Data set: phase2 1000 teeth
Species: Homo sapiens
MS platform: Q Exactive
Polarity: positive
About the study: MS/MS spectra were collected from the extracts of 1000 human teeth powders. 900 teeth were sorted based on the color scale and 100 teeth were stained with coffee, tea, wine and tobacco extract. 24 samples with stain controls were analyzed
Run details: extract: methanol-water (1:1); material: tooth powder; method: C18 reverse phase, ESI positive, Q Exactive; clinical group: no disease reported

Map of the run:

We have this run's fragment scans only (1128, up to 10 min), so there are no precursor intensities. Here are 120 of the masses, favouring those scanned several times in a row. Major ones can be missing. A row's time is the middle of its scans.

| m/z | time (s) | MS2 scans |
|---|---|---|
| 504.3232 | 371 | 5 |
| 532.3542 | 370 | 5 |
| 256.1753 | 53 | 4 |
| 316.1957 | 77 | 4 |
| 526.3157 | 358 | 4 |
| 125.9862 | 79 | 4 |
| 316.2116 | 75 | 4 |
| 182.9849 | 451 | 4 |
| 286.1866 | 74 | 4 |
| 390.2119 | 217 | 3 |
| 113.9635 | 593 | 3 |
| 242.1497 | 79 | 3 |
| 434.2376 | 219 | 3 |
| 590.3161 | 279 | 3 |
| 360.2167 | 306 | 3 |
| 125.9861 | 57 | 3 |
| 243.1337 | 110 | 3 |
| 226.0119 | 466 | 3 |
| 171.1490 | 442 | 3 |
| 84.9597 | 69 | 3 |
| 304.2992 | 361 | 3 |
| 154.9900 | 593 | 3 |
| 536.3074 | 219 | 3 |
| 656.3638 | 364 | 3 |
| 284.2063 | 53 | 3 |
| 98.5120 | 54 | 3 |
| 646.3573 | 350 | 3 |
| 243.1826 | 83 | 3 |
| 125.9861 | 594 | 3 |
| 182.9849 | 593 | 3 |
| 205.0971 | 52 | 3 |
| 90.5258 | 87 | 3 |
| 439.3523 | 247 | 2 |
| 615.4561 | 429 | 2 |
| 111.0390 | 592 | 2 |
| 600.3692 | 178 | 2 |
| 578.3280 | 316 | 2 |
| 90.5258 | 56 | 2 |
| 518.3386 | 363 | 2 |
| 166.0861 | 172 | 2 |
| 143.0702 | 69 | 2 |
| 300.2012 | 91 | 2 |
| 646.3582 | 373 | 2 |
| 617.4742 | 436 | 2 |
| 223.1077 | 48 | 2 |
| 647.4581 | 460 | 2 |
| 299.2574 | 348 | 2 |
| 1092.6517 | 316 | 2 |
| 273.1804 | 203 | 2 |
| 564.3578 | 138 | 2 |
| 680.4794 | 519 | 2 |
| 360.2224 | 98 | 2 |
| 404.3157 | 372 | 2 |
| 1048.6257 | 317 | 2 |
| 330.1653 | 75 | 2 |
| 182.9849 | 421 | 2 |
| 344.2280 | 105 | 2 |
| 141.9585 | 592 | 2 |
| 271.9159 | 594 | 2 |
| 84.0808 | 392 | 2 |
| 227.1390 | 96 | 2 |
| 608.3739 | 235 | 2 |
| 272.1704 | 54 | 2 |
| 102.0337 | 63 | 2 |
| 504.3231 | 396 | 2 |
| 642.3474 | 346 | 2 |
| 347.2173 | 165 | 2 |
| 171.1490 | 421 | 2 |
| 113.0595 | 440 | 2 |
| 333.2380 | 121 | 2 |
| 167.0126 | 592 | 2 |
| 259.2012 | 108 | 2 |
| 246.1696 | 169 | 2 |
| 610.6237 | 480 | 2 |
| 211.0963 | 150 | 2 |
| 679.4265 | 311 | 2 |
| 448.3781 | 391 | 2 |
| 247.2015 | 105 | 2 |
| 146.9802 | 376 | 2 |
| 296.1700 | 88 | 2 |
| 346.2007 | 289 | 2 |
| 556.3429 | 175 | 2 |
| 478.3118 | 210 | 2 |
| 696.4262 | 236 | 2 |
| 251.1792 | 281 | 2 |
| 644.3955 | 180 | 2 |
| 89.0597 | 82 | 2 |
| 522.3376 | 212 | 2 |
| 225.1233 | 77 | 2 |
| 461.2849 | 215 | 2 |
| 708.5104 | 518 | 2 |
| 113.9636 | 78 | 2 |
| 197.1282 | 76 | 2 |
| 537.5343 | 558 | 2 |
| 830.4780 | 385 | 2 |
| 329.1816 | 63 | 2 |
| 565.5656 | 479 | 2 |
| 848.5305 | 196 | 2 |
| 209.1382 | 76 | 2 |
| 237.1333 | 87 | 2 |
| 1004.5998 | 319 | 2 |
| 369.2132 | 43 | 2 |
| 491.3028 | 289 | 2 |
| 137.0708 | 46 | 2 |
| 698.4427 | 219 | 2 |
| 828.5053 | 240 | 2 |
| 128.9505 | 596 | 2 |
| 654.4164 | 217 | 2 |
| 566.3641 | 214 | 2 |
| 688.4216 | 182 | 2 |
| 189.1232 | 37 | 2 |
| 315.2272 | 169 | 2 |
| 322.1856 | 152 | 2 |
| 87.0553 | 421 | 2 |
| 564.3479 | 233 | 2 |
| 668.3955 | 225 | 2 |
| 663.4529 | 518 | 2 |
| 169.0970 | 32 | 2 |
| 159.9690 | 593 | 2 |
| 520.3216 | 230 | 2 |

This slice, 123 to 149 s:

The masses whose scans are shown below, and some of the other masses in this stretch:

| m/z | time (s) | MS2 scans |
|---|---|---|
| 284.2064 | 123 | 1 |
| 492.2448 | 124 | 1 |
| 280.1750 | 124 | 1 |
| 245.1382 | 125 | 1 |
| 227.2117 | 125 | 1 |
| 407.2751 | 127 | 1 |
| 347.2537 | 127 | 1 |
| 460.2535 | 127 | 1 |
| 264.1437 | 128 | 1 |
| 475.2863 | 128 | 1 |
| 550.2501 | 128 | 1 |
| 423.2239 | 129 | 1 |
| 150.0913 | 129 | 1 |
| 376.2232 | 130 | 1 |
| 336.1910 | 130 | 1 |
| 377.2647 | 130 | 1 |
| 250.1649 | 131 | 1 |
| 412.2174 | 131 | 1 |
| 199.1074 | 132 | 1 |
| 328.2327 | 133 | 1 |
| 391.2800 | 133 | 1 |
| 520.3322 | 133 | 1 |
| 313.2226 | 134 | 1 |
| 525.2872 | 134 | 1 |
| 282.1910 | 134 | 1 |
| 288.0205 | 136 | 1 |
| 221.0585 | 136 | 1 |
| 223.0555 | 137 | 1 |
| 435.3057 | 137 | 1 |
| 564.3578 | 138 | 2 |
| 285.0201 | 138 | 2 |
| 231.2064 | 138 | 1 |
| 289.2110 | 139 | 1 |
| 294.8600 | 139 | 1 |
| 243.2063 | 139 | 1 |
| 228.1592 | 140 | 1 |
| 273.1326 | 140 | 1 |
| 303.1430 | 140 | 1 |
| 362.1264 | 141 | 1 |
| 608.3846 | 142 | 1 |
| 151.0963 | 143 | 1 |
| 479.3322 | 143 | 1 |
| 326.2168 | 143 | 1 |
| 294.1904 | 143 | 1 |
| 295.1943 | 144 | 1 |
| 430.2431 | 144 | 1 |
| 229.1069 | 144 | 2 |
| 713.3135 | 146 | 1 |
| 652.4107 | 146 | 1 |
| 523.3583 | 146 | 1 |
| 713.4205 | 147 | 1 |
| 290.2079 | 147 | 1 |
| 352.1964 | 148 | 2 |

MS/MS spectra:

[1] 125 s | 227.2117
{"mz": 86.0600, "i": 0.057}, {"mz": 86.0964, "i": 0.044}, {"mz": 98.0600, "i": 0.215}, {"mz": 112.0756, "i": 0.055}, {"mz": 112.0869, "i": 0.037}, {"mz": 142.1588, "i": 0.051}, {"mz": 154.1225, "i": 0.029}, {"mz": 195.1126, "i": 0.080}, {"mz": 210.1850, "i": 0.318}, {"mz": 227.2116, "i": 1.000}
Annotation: Fragments: 210.1850 C13H24NO+, 142.1588 C9H20N+, 112.0756 C6H10NO+, 98.0600 C5H8NO+, 86.0964 C5H12N+, 86.0600 C4H8NO+. Ion C13H27N2O+, likely [M+H]+ of C13H26N2O; structure open. (p = 0.74)

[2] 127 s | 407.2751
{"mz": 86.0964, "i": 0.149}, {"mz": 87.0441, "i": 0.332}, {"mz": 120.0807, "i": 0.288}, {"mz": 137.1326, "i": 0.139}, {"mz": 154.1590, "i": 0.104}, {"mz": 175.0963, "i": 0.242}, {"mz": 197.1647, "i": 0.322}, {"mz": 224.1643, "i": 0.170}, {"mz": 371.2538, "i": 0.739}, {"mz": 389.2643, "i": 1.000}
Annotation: Losses from the precursor: H2O to 389.2643, 2 H2O to 371.2538. Fragment formulas: 389.2643 C19H37N2O6+, 371.2538 C19H35N2O5+, 87.0441 C4H7O2+. Best ion formula, uncertain: C19H39N2O7+. (p = 0.60)

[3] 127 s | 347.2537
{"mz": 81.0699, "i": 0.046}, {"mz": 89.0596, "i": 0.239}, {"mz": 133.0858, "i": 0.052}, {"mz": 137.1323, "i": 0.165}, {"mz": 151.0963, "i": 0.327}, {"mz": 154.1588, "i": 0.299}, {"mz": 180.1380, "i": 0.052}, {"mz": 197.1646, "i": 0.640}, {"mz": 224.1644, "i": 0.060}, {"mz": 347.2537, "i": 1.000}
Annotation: Ion C17H35N2O5+, likely [M+H]+ of C17H34N2O5; structure open. This scan alone may not settle the call. (p = 0.73)

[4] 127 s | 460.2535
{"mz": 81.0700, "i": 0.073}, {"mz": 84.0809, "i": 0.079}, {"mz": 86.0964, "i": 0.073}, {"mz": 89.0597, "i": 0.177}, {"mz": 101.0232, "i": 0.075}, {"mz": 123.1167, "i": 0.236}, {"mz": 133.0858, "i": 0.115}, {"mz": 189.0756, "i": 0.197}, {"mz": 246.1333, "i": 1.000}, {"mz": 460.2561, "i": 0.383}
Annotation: Ion C22H38NO9+, likely [M+H]+ of C22H37NO9; structure open. This scan alone may not settle the call. (p = 0.81).
Candidates for C22H37NO9 [M+H]+, with the chance of each: COC(=O)CCC(=O)OC1CC(C)(C)N(CCOC(=O)CCC(=O)OCCO)C(C)(C)C1 (in silico): 0.15; not listed: 0.85

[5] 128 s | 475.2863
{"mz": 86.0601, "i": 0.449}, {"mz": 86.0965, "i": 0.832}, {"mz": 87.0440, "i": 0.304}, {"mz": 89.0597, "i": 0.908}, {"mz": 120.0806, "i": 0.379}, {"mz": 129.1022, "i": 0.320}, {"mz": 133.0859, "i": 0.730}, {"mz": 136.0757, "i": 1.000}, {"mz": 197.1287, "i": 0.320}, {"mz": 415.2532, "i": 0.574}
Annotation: Small ions: 136.0757 C8H10NO+, 133.0859 C6H13O3+, 89.0597 C4H9O2+, 86.0965 C5H12N+, 86.0601 C4H8NO+. Candidate ion formulas, none certain: C20H39N6O7+ 0.23. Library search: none.

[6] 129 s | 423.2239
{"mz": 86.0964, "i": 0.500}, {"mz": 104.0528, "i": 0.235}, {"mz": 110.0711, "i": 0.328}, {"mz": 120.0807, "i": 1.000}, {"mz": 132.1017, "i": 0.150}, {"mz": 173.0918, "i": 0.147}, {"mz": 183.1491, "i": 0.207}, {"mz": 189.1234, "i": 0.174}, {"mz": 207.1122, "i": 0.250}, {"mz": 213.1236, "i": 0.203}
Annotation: Assigned ions: 207.1122 C11H15N2O2+, 120.0807 C8H10N+, 110.0711 C5H8N3+, 86.0964 C5H12N+. Ion C20H31N4O6+, likely [M+H]+ of C20H30N4O6; structure open. (p = 0.93) Likely class: Polypeptides.

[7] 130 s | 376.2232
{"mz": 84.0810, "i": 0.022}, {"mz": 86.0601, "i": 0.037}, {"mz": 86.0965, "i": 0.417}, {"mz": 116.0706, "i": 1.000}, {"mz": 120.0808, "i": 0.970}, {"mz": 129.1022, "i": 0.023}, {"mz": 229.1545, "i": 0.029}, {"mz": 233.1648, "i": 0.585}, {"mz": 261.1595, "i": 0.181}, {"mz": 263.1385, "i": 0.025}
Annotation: Peaks explained: 233.1648 C14H21N2O+, 120.0808 C8H10N+, 116.0706 C5H10NO2+. Tentatively Leu-Phe-Pro, CC(C)CC(N)C(=O)NC(Cc1ccccc1)C(=O)N1CCCC1C(=O)O or a related isomer (C20H29N3O4, [M+H]+). (p = 0.52). Likely class: Carboxylic acids and derivatives.
Candidates for C20H29N3O4 [M+H]+, with the chance of each: Leu-Phe-Pro, CC(C)CC(N)C(=O)NC(Cc1ccccc1)C(=O)N1CCCC1C(=O)O: 0.25; Ile-Phe-Pro, CCC(C)C(N)C(=O)NC(Cc1ccccc1)C(=O)N1CCCC1C(=O)O: 0.09; Phe-Leu-Pro, CC(C)CC(NC(=O)C(N)Cc1ccccc1)C(=O)N1CCCC1C(=O)O: 0.04; Phe-Ile-Pro, CCC(C)C(NC(=O)C(N)Cc1ccccc1)C(=O)N1CCCC1C(=O)O: 0.04; not listed: 0.58

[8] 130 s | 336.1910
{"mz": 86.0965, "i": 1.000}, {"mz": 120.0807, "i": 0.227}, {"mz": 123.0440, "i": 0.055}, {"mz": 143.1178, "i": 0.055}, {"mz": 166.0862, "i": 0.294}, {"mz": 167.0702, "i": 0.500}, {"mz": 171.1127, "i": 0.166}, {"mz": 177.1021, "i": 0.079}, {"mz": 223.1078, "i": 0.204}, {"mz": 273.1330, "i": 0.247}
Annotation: Tentatively Ile-Gly-Phe, CCC(C)C(N)C(=O)NCC(=O)NC(Cc1ccccc1)C(=O)O or a related isomer (C17H25N3O4, [M+H]+). (p = 0.57) Likely class: Polypeptides.

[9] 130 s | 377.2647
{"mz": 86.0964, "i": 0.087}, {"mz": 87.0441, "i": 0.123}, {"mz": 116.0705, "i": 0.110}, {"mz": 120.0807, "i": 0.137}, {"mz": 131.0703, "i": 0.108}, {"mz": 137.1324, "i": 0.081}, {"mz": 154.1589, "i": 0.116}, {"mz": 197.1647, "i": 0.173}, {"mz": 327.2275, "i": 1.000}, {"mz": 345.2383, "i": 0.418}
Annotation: Losses from the precursor: CH4O to 345.2383. Small ions: 154.1589 C10H20N+, 131.0703 C6H11O3+, 120.0807 C8H10N+, 116.0705 C5H10NO2+, 87.0441 C4H7O2+. Candidate ion formulas, none certain: C18H37N2O6+ 0.38. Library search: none.

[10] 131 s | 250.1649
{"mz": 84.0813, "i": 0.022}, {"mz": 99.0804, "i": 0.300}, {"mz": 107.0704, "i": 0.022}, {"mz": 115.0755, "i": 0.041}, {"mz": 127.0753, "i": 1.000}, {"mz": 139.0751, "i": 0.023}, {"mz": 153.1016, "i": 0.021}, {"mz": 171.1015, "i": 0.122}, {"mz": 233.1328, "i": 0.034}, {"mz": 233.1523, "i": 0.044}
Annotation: Assigned product ions: 171.1015 C9H15O3+, 127.0753 C7H11O2+, 99.0804 C6H11O+. Tentatively 2-(2-hydroxyethoxy)ethyl 6-oxoheptanoate, CC(=O)CCCCC(=O)OCCOCCO or a related isomer (C11H20O5, [M+NH4]+). (p = 0.50).
Candidates for C11H20O5 [M+NH4]+, with the chance of each: 2-(2-hydroxyethoxy)ethyl 6-oxoheptanoate, CC(=O)CCCCC(=O)OCCOCCO: 0.35; not listed: 0.65

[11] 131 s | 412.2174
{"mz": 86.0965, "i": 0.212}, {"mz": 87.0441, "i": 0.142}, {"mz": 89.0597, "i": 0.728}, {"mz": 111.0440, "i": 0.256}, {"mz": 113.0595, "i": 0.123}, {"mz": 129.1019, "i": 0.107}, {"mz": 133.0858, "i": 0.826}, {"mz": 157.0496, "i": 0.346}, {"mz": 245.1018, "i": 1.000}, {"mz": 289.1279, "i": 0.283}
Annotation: Assigned ions: 133.0858 C6H13O3+, 89.0597 C4H9O2+. Ion formula C17H34NO10+; adduct and structure open. (p = 0.99)

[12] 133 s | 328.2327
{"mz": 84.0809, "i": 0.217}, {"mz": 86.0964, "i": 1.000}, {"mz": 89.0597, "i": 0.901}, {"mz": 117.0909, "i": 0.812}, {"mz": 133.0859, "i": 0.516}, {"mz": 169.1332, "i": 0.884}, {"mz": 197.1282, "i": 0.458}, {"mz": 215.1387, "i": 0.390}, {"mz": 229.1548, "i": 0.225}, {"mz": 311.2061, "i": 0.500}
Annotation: Losses from the precursor: NH3 to 311.2061. Best ion formula, uncertain: C14H34NO7+. (p = 0.86) Likely class: Organooxygen compounds. This scan alone may not settle the call.

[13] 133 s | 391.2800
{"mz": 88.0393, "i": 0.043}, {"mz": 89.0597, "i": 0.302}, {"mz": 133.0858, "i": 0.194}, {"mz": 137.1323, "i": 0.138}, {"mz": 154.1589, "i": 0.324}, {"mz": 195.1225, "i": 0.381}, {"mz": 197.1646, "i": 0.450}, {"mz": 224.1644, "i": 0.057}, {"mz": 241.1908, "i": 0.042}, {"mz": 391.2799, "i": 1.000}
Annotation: Candidate ion formulas, none certain: C19H39N2O6+ 0.84. Top candidate: [M+H]+ of C19H38N2O6. Under C19H39N2O6+: fragment formulas: 197.1646 C11H21N2O+, 195.1225 C8H19O5+, 154.1589 C10H20N+, 89.0597 C4H9O2+. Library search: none.

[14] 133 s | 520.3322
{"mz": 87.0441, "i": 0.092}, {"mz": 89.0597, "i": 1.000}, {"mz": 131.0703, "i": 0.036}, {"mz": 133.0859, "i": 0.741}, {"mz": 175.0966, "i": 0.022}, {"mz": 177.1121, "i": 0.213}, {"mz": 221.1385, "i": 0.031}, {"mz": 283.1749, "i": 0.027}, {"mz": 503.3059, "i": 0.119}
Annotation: The precursor loses H3N (ammonia) to 503.3059. Putatively undecaethylene glycol (C22H46O12, [M+NH4]+): OCCOCCOCCOCCOCCOCCOCCOCCOCCOCCOCCO A positional isomer or stereoisomer could give the same spectrum. (Organic oxygen compounds > Organooxygen compounds)

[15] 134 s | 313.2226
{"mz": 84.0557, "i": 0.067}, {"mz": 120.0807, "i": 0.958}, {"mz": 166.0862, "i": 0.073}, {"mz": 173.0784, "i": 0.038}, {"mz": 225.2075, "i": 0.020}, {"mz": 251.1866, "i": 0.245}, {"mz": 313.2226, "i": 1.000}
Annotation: Candidate ion formulas, none certain: C15H29N4O3+ 0.68. Top candidate: [M+H]+ of C15H28N4O3. Under C15H29N4O3+: assigned product ions: 251.1866 C13H23N4O+, 166.0862 C9H12NO2+, 120.0807 C8H10N+, 84.0557 C3H6N3+. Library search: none.

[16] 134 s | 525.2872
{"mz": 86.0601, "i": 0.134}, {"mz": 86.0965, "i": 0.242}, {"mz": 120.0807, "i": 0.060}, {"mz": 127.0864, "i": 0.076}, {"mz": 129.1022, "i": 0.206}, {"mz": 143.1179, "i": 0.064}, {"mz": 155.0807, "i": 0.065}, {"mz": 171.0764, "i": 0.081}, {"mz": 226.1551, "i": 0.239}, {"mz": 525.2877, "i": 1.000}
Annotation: Appears at about the same time as scan 14, and the two masses fit one molecule, C22H46O12, as [M+NH4]+ there and [M+Na]+ here. Going by this scan only: Small ions: 171.0764 C7H11N2O3+, 129.1022 C6H13N2O+, 127.0864 C6H11N2O+, 86.0965 C5H12N+, 86.0601 C4H8NO+. No formula scored well. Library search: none.

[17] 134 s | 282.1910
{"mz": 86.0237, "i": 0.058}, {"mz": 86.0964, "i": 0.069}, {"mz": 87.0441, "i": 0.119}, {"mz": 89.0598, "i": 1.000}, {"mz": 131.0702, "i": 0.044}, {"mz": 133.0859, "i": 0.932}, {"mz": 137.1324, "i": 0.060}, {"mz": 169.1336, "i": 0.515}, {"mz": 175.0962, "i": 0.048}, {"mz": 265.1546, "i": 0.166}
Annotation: Ion formula C12H28NO6+; adduct and structure open. (p = 0.93) Likely class: Organooxygen compounds. This scan alone may not settle the call.

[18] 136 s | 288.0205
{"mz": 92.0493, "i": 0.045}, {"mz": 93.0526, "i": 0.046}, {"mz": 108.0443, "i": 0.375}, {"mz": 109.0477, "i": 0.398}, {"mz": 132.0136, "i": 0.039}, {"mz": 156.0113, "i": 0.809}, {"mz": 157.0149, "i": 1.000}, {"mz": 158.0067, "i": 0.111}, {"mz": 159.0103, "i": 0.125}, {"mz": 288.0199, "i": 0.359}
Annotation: Assigned product ions: 159.0103 C6H7O3S+, 156.0113 C6H6NO2S+, 108.0443 C6H6NO+, 92.0493 C6H6N+. Likely Cc1onc(NS(=O)(=O)c2ccc(N)cc2)c1Cl (C10H10ClN3O3S, [M+H]+). (p = 0.73).
Candidates for C10H10ClN3O3S [M+H]+, with the chance of each: Cc1onc(NS(=O)(=O)c2ccc(N)cc2)c1Cl: 0.73; not listed: 0.27

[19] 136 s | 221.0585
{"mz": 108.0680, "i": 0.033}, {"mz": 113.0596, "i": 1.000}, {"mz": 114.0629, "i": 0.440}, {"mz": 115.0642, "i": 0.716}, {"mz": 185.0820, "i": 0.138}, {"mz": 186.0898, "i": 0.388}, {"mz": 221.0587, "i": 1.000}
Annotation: Losses from the precursor: HCl to 185.0820. Ion formula C10H10ClN4+; adduct and structure open. This scan alone may not settle the call. Some main peaks are unassigned, so the spectrum may be mixed.

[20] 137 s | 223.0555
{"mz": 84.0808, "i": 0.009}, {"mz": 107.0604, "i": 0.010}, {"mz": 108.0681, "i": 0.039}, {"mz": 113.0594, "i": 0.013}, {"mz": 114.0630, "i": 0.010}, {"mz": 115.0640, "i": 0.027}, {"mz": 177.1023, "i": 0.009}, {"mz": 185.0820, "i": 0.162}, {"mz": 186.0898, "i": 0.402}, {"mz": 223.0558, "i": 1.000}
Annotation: Best ion formula, uncertain: C10H10ClN4+. The selected precursor is its M+2 isotope peak. (p = 0.75)

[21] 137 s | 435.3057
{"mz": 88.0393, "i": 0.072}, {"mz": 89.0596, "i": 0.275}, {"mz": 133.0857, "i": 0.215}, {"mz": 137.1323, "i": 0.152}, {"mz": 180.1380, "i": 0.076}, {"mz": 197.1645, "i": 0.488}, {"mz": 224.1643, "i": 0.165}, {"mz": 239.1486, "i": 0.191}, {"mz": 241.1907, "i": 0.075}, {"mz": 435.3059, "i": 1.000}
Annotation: Candidate ion formulas, none certain: C21H43N2O7+ 0.57. Under C21H43N2O7+: fragment formulas: 239.1486 C10H23O6+, 224.1643 C13H22NO2+, 197.1645 C11H21N2O+, 137.1323 C10H17+, 133.0857 C6H13O3+, 89.0596 C4H9O2+. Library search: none.

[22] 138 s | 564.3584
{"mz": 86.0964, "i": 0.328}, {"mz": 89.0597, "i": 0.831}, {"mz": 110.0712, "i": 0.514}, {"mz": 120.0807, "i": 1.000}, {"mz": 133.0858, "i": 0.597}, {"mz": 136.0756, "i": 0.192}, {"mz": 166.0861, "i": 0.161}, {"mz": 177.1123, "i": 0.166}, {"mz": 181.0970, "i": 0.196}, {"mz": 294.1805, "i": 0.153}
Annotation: Ion formula C24H54NO13+; adduct and structure open. (p = 0.97) Likely class: Organooxygen compounds. This scan alone may not settle the call.

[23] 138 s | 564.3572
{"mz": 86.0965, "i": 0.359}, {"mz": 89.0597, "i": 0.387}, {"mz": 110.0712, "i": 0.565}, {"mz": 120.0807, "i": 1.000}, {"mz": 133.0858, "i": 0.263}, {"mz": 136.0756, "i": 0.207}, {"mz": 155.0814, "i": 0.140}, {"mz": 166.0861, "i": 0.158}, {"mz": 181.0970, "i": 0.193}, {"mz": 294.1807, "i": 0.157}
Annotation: Ion formula C24H54NO13+; adduct and structure open. (p = 0.95) Likely class: Organooxygen compounds. This scan alone may not settle the call.

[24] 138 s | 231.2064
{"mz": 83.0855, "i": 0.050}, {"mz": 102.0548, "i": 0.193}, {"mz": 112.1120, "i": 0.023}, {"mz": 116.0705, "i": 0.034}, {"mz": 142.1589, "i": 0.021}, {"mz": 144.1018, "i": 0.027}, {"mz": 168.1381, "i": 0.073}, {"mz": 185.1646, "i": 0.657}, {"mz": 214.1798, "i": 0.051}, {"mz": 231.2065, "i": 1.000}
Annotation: Peaks explained: 185.1646 C10H21N2O+, 102.0548 C4H8NO2+. Ion formula C12H27N2O2+; adduct and structure open. (p = 0.91)

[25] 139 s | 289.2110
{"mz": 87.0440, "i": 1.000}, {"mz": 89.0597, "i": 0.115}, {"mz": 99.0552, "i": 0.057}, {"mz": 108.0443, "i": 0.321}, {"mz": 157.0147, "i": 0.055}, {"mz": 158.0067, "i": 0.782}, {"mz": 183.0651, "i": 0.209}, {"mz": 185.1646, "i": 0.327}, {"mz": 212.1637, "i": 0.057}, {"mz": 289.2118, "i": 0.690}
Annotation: Fragments: 185.1646 C10H21N2O+, 108.0443 C6H6NO+, 87.0440 C4H7O2+. Ion C14H29N2O4+, likely [M+H]+ of C14H28N2O4; structure open. (p = 0.81). Likely class: Carboxylic acids and derivatives.
Candidates for C14H28N2O4 [M+H]+, with the chance of each: CC(=O)OCCOC(=O)NCCCCCCCCCN (in silico): 0.16; not listed: 0.84

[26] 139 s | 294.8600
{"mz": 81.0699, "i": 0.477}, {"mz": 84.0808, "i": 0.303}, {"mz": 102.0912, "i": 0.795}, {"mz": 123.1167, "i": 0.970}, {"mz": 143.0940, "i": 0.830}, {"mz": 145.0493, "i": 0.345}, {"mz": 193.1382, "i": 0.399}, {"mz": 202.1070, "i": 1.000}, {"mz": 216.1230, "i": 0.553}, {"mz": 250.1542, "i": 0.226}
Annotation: Small ions: 84.0808 C5H10N+, 81.0699 C6H9+. No formula scored well. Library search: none.

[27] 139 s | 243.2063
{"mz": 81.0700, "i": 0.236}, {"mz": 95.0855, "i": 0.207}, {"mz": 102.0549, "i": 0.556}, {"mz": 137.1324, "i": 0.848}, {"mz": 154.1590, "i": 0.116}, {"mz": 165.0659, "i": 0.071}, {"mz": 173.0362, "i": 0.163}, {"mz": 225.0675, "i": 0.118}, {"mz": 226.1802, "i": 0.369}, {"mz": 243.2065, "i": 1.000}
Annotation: Level 4: C13H26N2O2 | [M+H]+.

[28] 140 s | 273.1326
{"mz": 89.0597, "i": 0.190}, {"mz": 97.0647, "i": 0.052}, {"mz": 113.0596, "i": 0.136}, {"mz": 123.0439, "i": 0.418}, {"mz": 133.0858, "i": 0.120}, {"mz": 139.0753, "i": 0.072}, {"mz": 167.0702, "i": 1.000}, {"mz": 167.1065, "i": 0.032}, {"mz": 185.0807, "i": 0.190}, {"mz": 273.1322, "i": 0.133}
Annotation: Assigned ions: 185.0807 C9H13O4+, 167.0702 C9H11O3+, 133.0858 C6H13O3+, 123.0439 C7H7O2+, 113.0596 C6H9O2+, 89.0597 C4H9O2+. Best ion formula, uncertain: C13H21O6+. (p = 0.84)

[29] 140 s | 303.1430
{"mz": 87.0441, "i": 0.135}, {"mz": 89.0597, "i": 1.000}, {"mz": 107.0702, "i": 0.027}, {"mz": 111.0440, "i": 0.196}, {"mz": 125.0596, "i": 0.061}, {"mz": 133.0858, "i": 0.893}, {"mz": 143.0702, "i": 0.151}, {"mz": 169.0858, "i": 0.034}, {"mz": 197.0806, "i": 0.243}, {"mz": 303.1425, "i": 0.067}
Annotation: Peaks explained: 197.0806 C10H13O4+, 133.0858 C6H13O3+, 89.0597 C4H9O2+. Best ion formula, uncertain: C14H23O7+. (p = 0.53)

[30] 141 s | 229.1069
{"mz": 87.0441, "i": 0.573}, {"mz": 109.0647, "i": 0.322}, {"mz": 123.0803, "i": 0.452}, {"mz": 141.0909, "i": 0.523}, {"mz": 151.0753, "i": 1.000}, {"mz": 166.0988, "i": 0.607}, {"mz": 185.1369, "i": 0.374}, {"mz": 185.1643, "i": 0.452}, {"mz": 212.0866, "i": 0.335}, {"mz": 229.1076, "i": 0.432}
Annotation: Peaks explained: 151.0753 C9H11O2+, 141.0909 C8H13O2+, 123.0803 C8H11O+, 87.0441 C4H7O2+. Ion C11H17O5+, likely [M+H]+ of C11H16O5; structure open. (p = 0.78)

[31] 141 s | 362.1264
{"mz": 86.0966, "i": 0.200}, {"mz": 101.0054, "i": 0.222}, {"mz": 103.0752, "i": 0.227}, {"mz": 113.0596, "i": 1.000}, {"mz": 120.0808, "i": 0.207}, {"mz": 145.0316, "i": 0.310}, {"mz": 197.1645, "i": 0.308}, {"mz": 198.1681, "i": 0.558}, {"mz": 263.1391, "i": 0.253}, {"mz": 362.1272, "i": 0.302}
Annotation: Small ions: 120.0808 C8H10N+, 113.0596 C6H9O2+, 103.0752 C5H11O2+, 86.0966 C5H12N+. No formula scored well. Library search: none.

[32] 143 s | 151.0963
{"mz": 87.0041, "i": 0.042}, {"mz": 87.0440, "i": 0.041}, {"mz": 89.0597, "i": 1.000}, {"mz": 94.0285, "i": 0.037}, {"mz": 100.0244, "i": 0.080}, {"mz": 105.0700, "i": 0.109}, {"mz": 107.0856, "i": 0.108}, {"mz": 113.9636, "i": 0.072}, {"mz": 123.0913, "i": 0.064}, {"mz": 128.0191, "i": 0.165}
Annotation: Fragment formulas: 89.0597 C4H9O2+, 87.0440 C4H7O2+. Likely Triethylene glycol, OCCOCCOCCO (C6H14O4, [M+H]+). (p = 0.78). Likely class: Organooxygen compounds.
Candidates for C6H14O4 [M+H]+, with the chance of each: Triethylene glycol, OCCOCCOCCO: 0.78; not listed: 0.22

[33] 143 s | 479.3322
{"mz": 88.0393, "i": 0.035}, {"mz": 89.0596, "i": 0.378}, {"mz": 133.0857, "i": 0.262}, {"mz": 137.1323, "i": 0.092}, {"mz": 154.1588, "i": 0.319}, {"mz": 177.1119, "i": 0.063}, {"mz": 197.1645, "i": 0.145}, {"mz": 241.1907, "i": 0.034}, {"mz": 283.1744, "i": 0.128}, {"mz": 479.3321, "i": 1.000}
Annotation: Small ions: 154.1588 C10H20N+, 137.1323 C10H17+, 133.0857 C6H13O3+, 89.0596 C4H9O2+, 88.0393 C3H6NO2+. Candidate ion formulas, none certain: C23H47N2O8+ 0.45. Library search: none.

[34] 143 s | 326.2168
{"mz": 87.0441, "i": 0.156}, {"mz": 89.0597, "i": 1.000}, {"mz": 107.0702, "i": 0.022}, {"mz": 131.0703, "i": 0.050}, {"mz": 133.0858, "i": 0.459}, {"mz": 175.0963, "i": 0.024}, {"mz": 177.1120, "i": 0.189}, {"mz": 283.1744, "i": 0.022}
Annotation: Assigned product ions: 133.0858 C6H13O3+, 89.0597 C4H9O2+. Ion C14H32NO7+, likely [M+NH4]+ of C14H28O7; structure open. (p = 0.92).
Candidates, with the chance of each: 21-Crown-7, C1COCCOCCOCCOCCOCCOCCO1 as [M+NH4]+: 0.45; C=COCCOCCOCCOCCOCCOCCO as [M+NH4]+: 0.12; 2-methyl-1,3,6,9,12,15,18-heptaoxacycloicosane, CC1OCCOCCOCCOCCOCCOCCO1 as [M+NH4]+: 0.07; NCCOCCOCCOCCOCCOCCOCCO as [M+H]+: 0.03; not listed: 0.33

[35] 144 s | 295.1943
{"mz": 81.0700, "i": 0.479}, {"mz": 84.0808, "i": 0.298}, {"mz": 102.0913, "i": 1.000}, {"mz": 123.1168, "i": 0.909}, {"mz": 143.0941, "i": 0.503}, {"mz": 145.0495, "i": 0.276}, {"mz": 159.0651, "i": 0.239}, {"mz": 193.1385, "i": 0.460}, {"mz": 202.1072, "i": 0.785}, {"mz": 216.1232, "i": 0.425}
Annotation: Best ion formula, uncertain: C13H28NO6+. The selected precursor is its M+1 isotope peak. (p = 0.90)

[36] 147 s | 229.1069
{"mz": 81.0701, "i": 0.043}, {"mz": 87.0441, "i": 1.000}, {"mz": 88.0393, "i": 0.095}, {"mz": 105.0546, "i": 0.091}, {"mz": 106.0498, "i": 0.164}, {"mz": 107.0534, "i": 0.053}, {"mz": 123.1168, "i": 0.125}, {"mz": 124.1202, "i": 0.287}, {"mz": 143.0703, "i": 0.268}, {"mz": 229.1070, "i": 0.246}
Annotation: Ion C11H17O5+, likely [M+H]+ of C11H16O5; structure open. This scan alone may not settle the call. (p = 0.72)

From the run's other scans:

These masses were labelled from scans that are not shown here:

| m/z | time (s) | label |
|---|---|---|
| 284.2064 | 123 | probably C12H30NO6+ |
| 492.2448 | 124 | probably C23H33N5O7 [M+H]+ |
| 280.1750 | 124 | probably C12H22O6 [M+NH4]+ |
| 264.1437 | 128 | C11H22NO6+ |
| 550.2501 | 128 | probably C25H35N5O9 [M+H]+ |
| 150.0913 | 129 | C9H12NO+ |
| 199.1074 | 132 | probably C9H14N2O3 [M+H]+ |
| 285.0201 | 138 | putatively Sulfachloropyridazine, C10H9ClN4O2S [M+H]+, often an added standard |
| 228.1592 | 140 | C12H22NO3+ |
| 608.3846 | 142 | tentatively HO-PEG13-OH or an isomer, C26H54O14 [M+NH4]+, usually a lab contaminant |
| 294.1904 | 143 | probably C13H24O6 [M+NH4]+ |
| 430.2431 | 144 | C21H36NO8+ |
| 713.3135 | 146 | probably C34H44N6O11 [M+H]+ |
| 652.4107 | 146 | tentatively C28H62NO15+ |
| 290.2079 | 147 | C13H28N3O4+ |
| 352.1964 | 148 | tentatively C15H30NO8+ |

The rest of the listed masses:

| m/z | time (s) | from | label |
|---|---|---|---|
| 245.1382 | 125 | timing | probably [M+H-H2O]+ of the molecule that gives 280.1750 (C12H22O6) |
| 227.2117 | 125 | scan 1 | probably C13H26N2O [M+H]+ |
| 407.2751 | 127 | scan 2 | tentatively C19H39N2O7+ |
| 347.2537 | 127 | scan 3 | probably C17H34N2O5 [M+H]+ |
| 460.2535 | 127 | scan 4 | probably C22H37NO9 [M+H]+ |
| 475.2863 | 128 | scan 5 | no label |
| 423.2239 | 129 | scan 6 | probably C20H30N4O6 [M+H]+ |
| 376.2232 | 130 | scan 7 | tentatively Leu-Phe-Pro or an isomer, C20H29N3O4 [M+H]+ |
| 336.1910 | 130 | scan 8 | tentatively Ile-Gly-Phe or an isomer, C17H25N3O4 [M+H]+ |
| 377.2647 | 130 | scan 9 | no label |
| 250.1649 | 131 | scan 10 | tentatively 2-(2-hydroxyethoxy)ethyl 6-oxoheptanoate or an isomer, C11H20O5 [M+NH4]+ |
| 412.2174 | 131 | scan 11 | C17H34NO10+ |
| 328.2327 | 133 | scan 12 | tentatively C14H34NO7+ |
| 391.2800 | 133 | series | likely an ethoxylated polymer, in a series with steps of C2H4O |
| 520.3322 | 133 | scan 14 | putatively undecaethylene glycol, C22H46O12 [M+NH4]+, usually a lab contaminant |
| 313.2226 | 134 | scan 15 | no label |
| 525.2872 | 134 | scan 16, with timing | probably [M+Na]+ of the molecule that gives 520.3322 (putatively undecaethylene glycol), usually a lab contaminant |
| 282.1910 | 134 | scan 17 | probably C12H28NO6+ |
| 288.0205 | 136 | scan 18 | likely Cc1onc(NS(=O)(=O)c2ccc(N)cc2)c1Cl, C10H10ClN3O3S [M+H]+, often an added standard |
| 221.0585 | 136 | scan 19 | probably C10H10ClN4+ (the spectrum may be mixed) |
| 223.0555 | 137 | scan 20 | perhaps an isotope peak of C10H10ClN4+ |
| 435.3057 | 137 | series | likely an ethoxylated polymer, in a series with steps of C2H4O |
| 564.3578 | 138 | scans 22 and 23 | probably C24H54NO13+ |
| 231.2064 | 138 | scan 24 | C12H27N2O2+ |
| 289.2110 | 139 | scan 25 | probably C14H28N2O4 [M+H]+ |
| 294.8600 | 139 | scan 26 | no label |
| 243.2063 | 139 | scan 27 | probably C13H26N2O2 [M+H]+ |
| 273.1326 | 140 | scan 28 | tentatively C13H21O6+ |
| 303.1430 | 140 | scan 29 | tentatively C14H23O7+ |
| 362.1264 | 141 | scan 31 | no label |
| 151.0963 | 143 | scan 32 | likely Triethylene glycol, C6H14O4 [M+H]+, usually a lab contaminant |
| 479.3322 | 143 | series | likely an ethoxylated polymer, in a series with steps of C2H4O |
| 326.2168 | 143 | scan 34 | probably C14H28O7 [M+NH4]+ |
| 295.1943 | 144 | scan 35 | perhaps an isotope peak of C13H28NO6+ |
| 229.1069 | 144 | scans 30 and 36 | probably C11H16O5 [M+H]+ |
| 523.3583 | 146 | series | likely an ethoxylated polymer, in a series with steps of C2H4O |
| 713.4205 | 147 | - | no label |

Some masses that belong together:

- At 124 s, 2 masses probably come from one molecule, C12H22O6: 280.1750 [M+NH4]+ and 245.1382 [M+H-H2O]+.
- At 133 s, 2 masses probably come from one molecule, putatively undecaethylene glycol (C22H46O12), usually a lab contaminant: 520.3322 [M+NH4]+ and 525.2872 [M+Na]+.